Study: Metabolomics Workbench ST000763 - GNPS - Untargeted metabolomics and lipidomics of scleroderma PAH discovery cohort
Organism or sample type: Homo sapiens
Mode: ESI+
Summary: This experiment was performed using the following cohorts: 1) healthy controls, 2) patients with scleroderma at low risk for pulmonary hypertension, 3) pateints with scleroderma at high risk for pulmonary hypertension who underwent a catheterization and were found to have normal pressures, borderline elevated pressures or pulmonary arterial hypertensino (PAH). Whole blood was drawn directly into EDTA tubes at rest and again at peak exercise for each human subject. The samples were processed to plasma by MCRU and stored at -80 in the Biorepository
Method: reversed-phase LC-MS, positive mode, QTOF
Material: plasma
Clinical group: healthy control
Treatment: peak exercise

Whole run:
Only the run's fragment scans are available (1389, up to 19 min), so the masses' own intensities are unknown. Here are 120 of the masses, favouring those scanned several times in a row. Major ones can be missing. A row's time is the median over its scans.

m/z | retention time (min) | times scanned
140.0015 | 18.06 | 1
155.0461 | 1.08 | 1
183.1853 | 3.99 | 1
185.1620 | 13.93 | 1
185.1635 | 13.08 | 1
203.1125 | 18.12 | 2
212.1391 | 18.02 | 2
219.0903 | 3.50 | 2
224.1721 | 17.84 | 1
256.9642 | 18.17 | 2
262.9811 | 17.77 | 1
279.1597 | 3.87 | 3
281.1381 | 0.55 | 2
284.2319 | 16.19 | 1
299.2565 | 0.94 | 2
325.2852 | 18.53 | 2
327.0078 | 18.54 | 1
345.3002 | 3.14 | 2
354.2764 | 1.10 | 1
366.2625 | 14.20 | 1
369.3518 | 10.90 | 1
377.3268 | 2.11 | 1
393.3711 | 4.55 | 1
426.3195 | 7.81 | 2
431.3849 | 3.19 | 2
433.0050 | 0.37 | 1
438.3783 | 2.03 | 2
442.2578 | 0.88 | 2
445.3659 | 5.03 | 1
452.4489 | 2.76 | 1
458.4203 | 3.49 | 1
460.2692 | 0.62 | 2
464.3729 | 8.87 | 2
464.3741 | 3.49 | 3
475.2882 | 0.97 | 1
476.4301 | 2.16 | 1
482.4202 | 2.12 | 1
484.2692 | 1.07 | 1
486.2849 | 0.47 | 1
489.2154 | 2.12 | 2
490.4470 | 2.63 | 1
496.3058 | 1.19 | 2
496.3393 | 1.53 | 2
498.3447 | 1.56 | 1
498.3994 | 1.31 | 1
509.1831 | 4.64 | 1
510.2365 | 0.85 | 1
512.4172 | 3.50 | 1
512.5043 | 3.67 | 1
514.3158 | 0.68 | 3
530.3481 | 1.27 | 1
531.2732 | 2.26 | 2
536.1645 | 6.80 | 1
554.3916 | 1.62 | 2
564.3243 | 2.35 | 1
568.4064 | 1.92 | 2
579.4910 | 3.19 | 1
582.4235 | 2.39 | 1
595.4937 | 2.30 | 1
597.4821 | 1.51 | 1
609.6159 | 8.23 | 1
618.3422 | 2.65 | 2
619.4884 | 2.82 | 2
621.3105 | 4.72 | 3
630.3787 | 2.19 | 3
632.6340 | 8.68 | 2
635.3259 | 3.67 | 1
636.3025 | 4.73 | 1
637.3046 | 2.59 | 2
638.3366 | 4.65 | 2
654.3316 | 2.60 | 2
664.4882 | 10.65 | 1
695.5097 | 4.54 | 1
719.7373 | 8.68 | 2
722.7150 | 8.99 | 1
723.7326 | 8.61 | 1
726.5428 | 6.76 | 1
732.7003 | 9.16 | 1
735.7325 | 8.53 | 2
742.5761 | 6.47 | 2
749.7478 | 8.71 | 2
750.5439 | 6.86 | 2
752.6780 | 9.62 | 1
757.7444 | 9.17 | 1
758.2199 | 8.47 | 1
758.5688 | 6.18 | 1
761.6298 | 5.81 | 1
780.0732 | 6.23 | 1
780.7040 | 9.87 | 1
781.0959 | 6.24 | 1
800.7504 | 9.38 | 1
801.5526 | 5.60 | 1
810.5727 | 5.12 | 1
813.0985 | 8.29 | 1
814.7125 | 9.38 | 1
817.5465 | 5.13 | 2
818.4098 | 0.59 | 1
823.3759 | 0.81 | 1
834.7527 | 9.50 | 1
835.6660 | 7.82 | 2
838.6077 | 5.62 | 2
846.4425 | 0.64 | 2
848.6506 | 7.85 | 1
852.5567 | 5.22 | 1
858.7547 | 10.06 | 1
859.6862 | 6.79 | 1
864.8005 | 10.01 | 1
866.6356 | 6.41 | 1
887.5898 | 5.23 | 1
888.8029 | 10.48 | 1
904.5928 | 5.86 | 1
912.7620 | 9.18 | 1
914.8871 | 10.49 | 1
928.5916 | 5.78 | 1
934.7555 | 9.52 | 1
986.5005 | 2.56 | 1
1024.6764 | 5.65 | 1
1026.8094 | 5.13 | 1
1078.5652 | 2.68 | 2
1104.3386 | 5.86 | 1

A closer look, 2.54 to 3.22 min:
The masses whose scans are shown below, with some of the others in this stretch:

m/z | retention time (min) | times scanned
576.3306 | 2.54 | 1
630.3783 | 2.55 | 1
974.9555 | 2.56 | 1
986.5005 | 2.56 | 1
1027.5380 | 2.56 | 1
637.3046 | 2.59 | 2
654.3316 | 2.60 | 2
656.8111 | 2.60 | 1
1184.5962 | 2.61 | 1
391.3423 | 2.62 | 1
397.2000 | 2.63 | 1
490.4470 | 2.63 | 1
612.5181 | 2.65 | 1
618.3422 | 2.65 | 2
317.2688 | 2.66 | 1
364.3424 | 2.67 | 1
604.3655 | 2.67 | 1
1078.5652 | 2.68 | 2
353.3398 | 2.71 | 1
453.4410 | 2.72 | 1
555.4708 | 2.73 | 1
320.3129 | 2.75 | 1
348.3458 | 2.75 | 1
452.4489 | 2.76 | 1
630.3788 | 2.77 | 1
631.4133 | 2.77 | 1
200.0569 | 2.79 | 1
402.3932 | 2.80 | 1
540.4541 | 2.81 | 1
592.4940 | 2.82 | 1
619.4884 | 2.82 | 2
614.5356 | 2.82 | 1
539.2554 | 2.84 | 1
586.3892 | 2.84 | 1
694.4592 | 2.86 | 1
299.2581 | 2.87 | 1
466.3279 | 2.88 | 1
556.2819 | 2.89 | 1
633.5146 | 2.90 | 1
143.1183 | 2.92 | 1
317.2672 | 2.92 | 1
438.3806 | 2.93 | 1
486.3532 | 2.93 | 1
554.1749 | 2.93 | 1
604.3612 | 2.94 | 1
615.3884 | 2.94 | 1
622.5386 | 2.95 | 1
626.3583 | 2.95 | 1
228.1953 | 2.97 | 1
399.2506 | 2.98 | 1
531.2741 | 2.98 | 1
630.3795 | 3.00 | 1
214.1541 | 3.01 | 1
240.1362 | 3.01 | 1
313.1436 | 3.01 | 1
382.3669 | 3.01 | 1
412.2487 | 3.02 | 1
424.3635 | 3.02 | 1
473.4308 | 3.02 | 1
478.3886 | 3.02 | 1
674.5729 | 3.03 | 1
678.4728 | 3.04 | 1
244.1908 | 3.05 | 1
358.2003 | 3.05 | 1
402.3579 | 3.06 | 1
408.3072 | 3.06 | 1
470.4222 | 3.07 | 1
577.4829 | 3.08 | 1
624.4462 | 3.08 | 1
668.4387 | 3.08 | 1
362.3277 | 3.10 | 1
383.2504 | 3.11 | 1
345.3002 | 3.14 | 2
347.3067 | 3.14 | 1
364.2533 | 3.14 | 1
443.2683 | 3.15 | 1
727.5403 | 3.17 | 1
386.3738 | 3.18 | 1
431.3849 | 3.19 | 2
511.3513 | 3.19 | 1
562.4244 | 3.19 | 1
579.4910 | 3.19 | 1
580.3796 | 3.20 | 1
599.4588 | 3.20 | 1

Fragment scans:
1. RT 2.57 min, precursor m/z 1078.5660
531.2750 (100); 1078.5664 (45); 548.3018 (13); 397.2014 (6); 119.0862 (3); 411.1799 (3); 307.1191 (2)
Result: Tentative composition C66H80NO12+. Another ion of the same compound would help confirm this. Much of the strong signal is not assigned to this ion.

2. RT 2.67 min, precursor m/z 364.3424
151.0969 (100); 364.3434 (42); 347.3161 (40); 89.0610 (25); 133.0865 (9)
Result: Likely 2-[2-(2-tetradecoxyethoxy)ethoxy]ethanol, CCCCCCCCCCCCCCOCCOCCOCCO or a close isomer (C20H42O4, [M+NH4]+). (p = 0.72). Class: Organooxygen compounds.
Assigned peaks:
364.3434 C20H46NO4+ precursor
347.3161 C20H43O4+
151.0969 C6H15O4+

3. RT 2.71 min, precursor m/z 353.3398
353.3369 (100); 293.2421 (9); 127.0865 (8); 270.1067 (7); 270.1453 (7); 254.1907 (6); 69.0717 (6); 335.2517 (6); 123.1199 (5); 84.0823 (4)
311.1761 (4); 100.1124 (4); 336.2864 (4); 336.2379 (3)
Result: Small ions: 100.1124 C6H14N+.

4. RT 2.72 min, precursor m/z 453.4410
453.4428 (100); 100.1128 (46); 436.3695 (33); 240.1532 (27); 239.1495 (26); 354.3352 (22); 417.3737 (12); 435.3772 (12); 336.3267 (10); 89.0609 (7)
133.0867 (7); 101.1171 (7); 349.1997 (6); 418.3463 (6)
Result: Small ions: 133.0867 C6H13O3+, 100.1128 C6H14N+.

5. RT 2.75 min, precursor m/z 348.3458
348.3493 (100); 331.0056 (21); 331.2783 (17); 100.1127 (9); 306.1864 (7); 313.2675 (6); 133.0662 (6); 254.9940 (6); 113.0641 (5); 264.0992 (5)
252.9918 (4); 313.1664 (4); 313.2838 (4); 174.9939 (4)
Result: Small ions: 100.1127 C6H14N+.

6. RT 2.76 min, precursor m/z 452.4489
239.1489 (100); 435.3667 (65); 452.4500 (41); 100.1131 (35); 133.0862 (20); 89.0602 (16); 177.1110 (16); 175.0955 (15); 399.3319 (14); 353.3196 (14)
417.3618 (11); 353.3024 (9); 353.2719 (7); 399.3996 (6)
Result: Small ions: 133.0862 C6H13O3+, 89.0602 C4H9O2+.

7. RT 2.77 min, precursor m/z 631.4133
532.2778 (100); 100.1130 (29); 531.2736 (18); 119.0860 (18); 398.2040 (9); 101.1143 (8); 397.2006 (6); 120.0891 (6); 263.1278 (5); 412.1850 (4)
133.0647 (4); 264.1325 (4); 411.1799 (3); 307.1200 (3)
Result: Small ions: 119.0860 C9H11+, 100.1130 C6H14N+.

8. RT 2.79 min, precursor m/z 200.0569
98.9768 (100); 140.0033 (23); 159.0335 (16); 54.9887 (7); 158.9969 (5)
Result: Likely calcium adduct ion: CaC5H15NO3Na+. (p = 0.61)

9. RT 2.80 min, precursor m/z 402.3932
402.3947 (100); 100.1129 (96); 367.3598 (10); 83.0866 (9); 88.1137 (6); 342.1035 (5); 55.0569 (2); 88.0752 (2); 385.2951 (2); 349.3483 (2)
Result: Tentative composition C24H52NO3+. A better scan would help confirm this. (p = 0.73).
Assigned peaks:
402.3947 C24H52NO3+ precursor
100.1129 C6H14N+

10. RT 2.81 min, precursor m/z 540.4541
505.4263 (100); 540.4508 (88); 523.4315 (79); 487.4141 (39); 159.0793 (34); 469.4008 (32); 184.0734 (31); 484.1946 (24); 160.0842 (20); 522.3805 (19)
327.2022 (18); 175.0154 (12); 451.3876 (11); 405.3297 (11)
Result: No annotation.

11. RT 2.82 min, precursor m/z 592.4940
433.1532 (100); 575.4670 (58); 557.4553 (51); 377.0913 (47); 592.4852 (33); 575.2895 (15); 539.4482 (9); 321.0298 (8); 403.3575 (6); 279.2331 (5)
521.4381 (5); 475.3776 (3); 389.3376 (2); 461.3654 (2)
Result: Ion C36H66NO5+, likely [M+NH4]+ of C36H62O5; structure open.

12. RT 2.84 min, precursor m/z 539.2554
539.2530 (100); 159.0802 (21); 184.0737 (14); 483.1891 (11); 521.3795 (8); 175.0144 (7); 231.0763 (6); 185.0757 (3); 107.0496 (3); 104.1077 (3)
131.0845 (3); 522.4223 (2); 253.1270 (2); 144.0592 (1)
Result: Small ions: 107.0496 C7H7O+, 104.1077 C5H14NO+.

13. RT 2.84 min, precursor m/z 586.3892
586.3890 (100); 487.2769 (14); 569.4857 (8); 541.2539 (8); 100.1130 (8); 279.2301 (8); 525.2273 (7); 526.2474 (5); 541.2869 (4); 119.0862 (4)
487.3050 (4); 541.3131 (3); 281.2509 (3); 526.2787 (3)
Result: Small ions: 119.0862 C9H11+, 100.1130 C6H14N+.

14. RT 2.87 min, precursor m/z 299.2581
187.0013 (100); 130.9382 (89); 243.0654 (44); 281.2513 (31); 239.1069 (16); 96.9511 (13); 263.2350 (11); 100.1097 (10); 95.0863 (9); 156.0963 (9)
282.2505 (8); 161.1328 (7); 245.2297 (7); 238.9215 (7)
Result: Tentative composition C18H35O3+. A better scan would help confirm this. Much of the strong signal is not assigned to this ion.

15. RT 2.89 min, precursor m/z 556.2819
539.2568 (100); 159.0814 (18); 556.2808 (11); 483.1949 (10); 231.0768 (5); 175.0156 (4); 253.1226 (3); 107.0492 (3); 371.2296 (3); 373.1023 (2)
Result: Ranked ion formulas (unconfirmed): C30H39FN3O6+ 0.15. Neutral losses: NH3 to 539.2568.

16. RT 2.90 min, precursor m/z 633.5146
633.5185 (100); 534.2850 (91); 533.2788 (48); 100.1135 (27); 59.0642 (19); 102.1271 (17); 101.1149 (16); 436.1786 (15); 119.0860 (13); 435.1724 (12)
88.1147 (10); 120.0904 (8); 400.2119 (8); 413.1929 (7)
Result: Small ions: 119.0860 C9H11+, 102.1271 C6H16N+.

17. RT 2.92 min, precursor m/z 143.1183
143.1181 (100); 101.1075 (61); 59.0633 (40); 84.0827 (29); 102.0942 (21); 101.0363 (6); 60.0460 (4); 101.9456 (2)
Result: Tentative composition C7H15N2O+. The call may need more than this one scan.

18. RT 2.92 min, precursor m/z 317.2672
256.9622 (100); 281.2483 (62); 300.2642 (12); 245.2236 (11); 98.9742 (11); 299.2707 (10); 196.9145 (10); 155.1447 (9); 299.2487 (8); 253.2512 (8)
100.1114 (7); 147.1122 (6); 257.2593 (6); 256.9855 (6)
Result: Composition C18H37O4+; not identified further. A better scan would help confirm this.

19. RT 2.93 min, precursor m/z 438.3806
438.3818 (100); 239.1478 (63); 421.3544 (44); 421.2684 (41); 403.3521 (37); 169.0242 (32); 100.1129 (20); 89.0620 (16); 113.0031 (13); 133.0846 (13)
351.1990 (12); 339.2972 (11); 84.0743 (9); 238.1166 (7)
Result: Neutral losses: NH3 to 421.3544. Small ions: 169.0242 C6H5N2O4+, 100.1129 C6H14N+.

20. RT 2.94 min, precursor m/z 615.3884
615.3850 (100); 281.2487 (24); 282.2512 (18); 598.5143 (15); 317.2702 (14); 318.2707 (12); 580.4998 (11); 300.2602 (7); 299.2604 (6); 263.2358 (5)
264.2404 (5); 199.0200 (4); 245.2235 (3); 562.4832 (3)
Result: Composition C34H56NaO8+; not identified further. Another ion of the same compound would help confirm this.

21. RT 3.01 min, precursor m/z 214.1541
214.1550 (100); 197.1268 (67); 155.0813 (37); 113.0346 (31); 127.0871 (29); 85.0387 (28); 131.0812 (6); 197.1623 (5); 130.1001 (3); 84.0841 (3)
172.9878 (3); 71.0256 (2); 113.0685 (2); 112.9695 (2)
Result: Tentative composition C10H20N3O2+. A better scan would help confirm this. (p = 0.77).
Assigned peaks:
214.1550 C10H20N3O2+ precursor
155.0813 C7H11N2O2+
131.0812 C5H11N2O2+
127.0871 C6H11N2O+
113.0346 C4H5N2O2+
85.0387 C3H5N2O+

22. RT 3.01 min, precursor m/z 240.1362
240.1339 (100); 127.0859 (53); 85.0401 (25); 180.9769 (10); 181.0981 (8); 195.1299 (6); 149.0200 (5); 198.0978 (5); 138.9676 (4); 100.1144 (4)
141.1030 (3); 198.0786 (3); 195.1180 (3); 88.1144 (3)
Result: Small ions: 141.1030 C7H13N2O+, 85.0401 C3H5N2O+.

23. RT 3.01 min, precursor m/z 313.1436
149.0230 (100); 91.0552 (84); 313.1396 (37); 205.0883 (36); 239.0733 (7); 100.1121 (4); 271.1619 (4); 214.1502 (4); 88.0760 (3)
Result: Likely Benzyl butyl phthalate, CCCCOC(=O)c1ccccc1C(=O)OCc1ccccc1 or a close isomer (C19H20O4, [M+H]+). (p = 0.79). Class: Benzene and substituted derivatives. A better scan would help confirm this.
Assigned peaks:
149.0230 C8H5O3+
91.0552 C7H7+

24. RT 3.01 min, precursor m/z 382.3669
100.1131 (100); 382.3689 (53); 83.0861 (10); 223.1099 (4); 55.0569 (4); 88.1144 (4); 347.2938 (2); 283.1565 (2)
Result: Tentative composition C24H48NO2+. A better scan would help confirm this. (p = 0.73).
Assigned peaks:
382.3689 C24H48NO2+ precursor
100.1131 C6H14N+
83.0861 C6H11+

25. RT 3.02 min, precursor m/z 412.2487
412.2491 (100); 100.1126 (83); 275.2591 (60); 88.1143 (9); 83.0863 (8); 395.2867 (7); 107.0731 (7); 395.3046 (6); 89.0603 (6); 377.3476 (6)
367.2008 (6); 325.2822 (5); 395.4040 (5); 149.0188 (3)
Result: Small ions: 100.1126 C6H14N+, 89.0603 C4H9O2+, 83.0863 C6H11+.

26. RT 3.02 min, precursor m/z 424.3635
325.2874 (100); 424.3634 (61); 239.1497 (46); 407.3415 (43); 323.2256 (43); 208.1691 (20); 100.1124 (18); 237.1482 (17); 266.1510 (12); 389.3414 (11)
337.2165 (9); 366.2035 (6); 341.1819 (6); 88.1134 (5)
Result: Composition C22H50NO6+; not identified further. A better scan would help confirm this.

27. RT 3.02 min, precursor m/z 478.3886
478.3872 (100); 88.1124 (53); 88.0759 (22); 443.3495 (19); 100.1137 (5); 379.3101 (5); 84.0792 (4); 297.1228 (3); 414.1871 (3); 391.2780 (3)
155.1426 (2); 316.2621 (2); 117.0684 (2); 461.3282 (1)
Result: Composition C29H52NO4+; not identified further. A better scan would help confirm this. (p = 0.95).
Assigned peaks:
478.3872 C29H52NO4+ precursor
316.2621 C21H34NO+
155.1426 C10H19O+
88.1124 C5H14N+
88.0759 C4H10NO+

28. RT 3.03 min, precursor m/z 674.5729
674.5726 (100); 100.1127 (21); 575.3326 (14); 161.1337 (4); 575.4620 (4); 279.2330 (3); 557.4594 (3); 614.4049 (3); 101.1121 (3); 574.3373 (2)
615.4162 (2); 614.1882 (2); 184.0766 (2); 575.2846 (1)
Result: Tentative composition C42H76NO5+.

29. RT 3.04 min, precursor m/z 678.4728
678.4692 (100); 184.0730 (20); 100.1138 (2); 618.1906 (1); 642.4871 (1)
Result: Ion C35H69NO9P+, likely [M+H]+ of C35H68NO9P; structure open. (p = 0.70).
Assigned peaks:
678.4692 C35H69NO9P+ precursor
184.0730 C5H15NO4P+

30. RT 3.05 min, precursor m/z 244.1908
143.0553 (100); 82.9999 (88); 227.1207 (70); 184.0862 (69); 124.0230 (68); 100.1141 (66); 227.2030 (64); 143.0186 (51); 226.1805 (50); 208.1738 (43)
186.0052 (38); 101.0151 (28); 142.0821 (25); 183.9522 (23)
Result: Neutral losses: H2O to 226.1805.

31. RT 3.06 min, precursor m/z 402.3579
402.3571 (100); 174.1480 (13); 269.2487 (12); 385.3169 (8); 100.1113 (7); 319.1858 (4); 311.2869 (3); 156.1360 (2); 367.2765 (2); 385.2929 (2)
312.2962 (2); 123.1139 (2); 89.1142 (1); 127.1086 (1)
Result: Tentative composition C23H48NO4+. (p = 0.76).
Assigned peaks:
402.3571 C23H48NO4+ precursor
269.2487 C17H33O2+
174.1480 C9H20NO2+
100.1113 C6H14N+

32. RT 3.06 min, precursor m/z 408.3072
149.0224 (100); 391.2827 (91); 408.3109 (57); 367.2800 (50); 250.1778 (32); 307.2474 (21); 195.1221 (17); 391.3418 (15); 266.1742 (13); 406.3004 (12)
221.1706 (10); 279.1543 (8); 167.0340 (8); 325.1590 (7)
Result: Tentative composition C22H43NNaO4+. Another ion of the same compound would help confirm this. (p = 0.63).
Assigned peaks:
408.3109 C22H43NNaO4+ precursor
391.2827 C22H40NaO4+
367.2800 C20H40NaO4+
266.1742 C13H25NNaO3+
250.1778 C13H25NNaO2+

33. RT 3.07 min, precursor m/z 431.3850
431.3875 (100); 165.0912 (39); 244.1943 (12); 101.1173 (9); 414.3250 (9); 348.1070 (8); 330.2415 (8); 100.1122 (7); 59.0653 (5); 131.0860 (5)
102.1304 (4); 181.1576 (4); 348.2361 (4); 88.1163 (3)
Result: Small ions: 131.0860 C10H11+, 100.1122 C6H14N+.

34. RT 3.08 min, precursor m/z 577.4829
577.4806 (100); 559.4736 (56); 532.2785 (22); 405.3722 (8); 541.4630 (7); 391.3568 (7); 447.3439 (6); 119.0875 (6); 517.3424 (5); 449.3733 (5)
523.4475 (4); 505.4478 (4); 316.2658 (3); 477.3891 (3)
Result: Ion C36H65O5+, likely [M+H]+ of C36H64O5; structure open. A better scan would help confirm this. (p = 0.74).
Assigned peaks:
577.4806 C36H65O5+ precursor
559.4736 C36H63O4+
541.4630 C36H61O3+
405.3722 C27H49O2+
391.3568 C26H47O2+

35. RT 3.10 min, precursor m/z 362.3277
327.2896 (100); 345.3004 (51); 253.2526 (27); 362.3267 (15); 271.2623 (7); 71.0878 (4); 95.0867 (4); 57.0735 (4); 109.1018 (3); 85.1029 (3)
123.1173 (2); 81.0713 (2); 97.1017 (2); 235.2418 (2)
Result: Probably MG 17:0, C20H40O4, as [M+NH4]+. (p = 0.83).
Assigned peaks:
362.3267 C20H44NO4+ precursor
345.3004 C20H41O4+
327.2896 C20H39O3+
271.2623 C17H35O2+
253.2526 C17H33O+

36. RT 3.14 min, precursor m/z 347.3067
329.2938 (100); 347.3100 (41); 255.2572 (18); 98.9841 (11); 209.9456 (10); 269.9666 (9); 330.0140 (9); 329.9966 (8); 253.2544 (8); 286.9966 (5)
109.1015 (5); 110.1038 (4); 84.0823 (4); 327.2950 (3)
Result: Tentative composition C20H44O2P+. A better scan would help confirm this.

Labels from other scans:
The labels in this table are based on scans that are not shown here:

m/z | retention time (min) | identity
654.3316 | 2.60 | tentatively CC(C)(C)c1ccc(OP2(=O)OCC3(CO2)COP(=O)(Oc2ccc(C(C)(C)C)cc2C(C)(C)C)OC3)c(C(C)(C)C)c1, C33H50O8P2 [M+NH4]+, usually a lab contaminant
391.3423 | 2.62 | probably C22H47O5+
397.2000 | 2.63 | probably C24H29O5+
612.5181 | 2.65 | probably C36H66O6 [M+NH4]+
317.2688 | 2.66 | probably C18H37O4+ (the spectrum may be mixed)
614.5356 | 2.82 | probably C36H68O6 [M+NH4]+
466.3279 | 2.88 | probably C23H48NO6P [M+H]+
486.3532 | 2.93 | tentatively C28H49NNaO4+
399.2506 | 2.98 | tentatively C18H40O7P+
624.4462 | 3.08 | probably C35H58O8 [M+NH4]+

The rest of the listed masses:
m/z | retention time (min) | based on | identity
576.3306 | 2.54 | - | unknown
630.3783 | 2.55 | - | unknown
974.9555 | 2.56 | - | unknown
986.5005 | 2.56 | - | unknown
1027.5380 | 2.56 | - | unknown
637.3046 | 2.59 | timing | probably [M+H]+ of the molecule that gives 654.3316 (C33H50O8P2), usually a lab contaminant
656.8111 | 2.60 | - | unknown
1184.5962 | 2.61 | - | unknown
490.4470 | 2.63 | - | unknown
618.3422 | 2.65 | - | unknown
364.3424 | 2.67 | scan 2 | likely 2-[2-(2-tetradecoxyethoxy)ethoxy]ethanol or an isomer, C20H42O4 [M+NH4]+, usually a lab contaminant
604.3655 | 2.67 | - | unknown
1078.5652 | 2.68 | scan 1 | tentatively C66H80NO12+ (the spectrum may be mixed)
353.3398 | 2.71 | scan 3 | unknown
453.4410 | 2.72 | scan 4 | unknown
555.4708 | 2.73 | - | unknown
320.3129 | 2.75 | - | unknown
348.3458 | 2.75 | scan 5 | unknown
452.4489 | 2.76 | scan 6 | unknown
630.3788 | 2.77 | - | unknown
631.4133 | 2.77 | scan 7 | unknown
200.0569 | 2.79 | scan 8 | probably a calcium adduct ion
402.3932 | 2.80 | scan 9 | tentatively C24H52NO3+
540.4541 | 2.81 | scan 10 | unknown
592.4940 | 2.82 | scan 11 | probably C36H62O5 [M+NH4]+
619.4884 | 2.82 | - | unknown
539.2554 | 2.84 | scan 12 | unknown
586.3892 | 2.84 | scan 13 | unknown
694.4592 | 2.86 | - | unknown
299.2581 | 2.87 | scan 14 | tentatively C18H35O3+ (the spectrum may be mixed)
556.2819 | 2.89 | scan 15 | unknown
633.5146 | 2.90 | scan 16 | unknown
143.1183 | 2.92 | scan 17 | tentatively C7H15N2O+
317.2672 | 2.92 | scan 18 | probably C18H37O4+
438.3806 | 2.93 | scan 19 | unknown
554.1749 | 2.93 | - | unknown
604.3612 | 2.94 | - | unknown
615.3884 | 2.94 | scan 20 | probably C34H56NaO8+
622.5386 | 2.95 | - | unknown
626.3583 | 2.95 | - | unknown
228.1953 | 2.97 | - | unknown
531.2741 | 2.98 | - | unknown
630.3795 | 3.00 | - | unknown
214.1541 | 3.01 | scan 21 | tentatively C10H20N3O2+
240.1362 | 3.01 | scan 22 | unknown
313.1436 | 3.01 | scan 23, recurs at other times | likely Benzyl butyl phthalate or an isomer, C19H20O4 [M+H]+, usually a lab contaminant (perhaps background, or a peak's tail)
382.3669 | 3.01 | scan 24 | tentatively C24H48NO2+
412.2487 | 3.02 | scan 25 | unknown
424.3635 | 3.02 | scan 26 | probably C22H50NO6+
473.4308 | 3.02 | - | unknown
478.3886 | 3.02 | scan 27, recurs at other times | probably C29H52NO4+ (perhaps background, or a peak's tail)
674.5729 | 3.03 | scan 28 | tentatively C42H76NO5+
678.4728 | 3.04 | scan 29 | probably C35H68NO9P [M+H]+
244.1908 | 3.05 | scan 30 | unknown
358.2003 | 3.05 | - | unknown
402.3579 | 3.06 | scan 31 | tentatively C23H48NO4+
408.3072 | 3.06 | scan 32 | tentatively C22H43NNaO4+
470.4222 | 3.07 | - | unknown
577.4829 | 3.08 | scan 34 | probably C36H64O5 [M+H]+
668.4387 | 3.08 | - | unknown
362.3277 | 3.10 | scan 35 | likely MG 17:0, C20H40O4 [M+NH4]+
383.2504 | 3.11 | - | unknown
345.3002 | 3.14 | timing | probably [M+H]+ of the molecule that gives 362.3277 (likely MG 17:0)
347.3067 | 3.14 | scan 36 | tentatively C20H44O2P+
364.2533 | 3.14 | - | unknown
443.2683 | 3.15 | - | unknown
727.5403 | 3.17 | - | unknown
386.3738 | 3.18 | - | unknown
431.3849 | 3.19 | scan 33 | unknown
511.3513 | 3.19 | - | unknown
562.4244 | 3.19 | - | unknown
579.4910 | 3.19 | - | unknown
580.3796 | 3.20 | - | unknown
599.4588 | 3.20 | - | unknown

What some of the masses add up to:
- At 2.60 min, 2 masses probably come from one molecule, tentatively CC(C)(C)c1ccc(OP2(=O)OCC3(CO2)COP(=O)(Oc2ccc(C(C)(C)C)cc2C(C)(C)C)OC3)c(C(C)(C)C)c1 (C33H50O8P2), usually a lab contaminant: 654.3316 [M+NH4]+ and 637.3046 [M+H]+.
- At 3.10 min, 2 masses probably come from one molecule, likely MG 17:0 (C20H40O4): 362.3277 [M+NH4]+ and 345.3002 [M+H]+.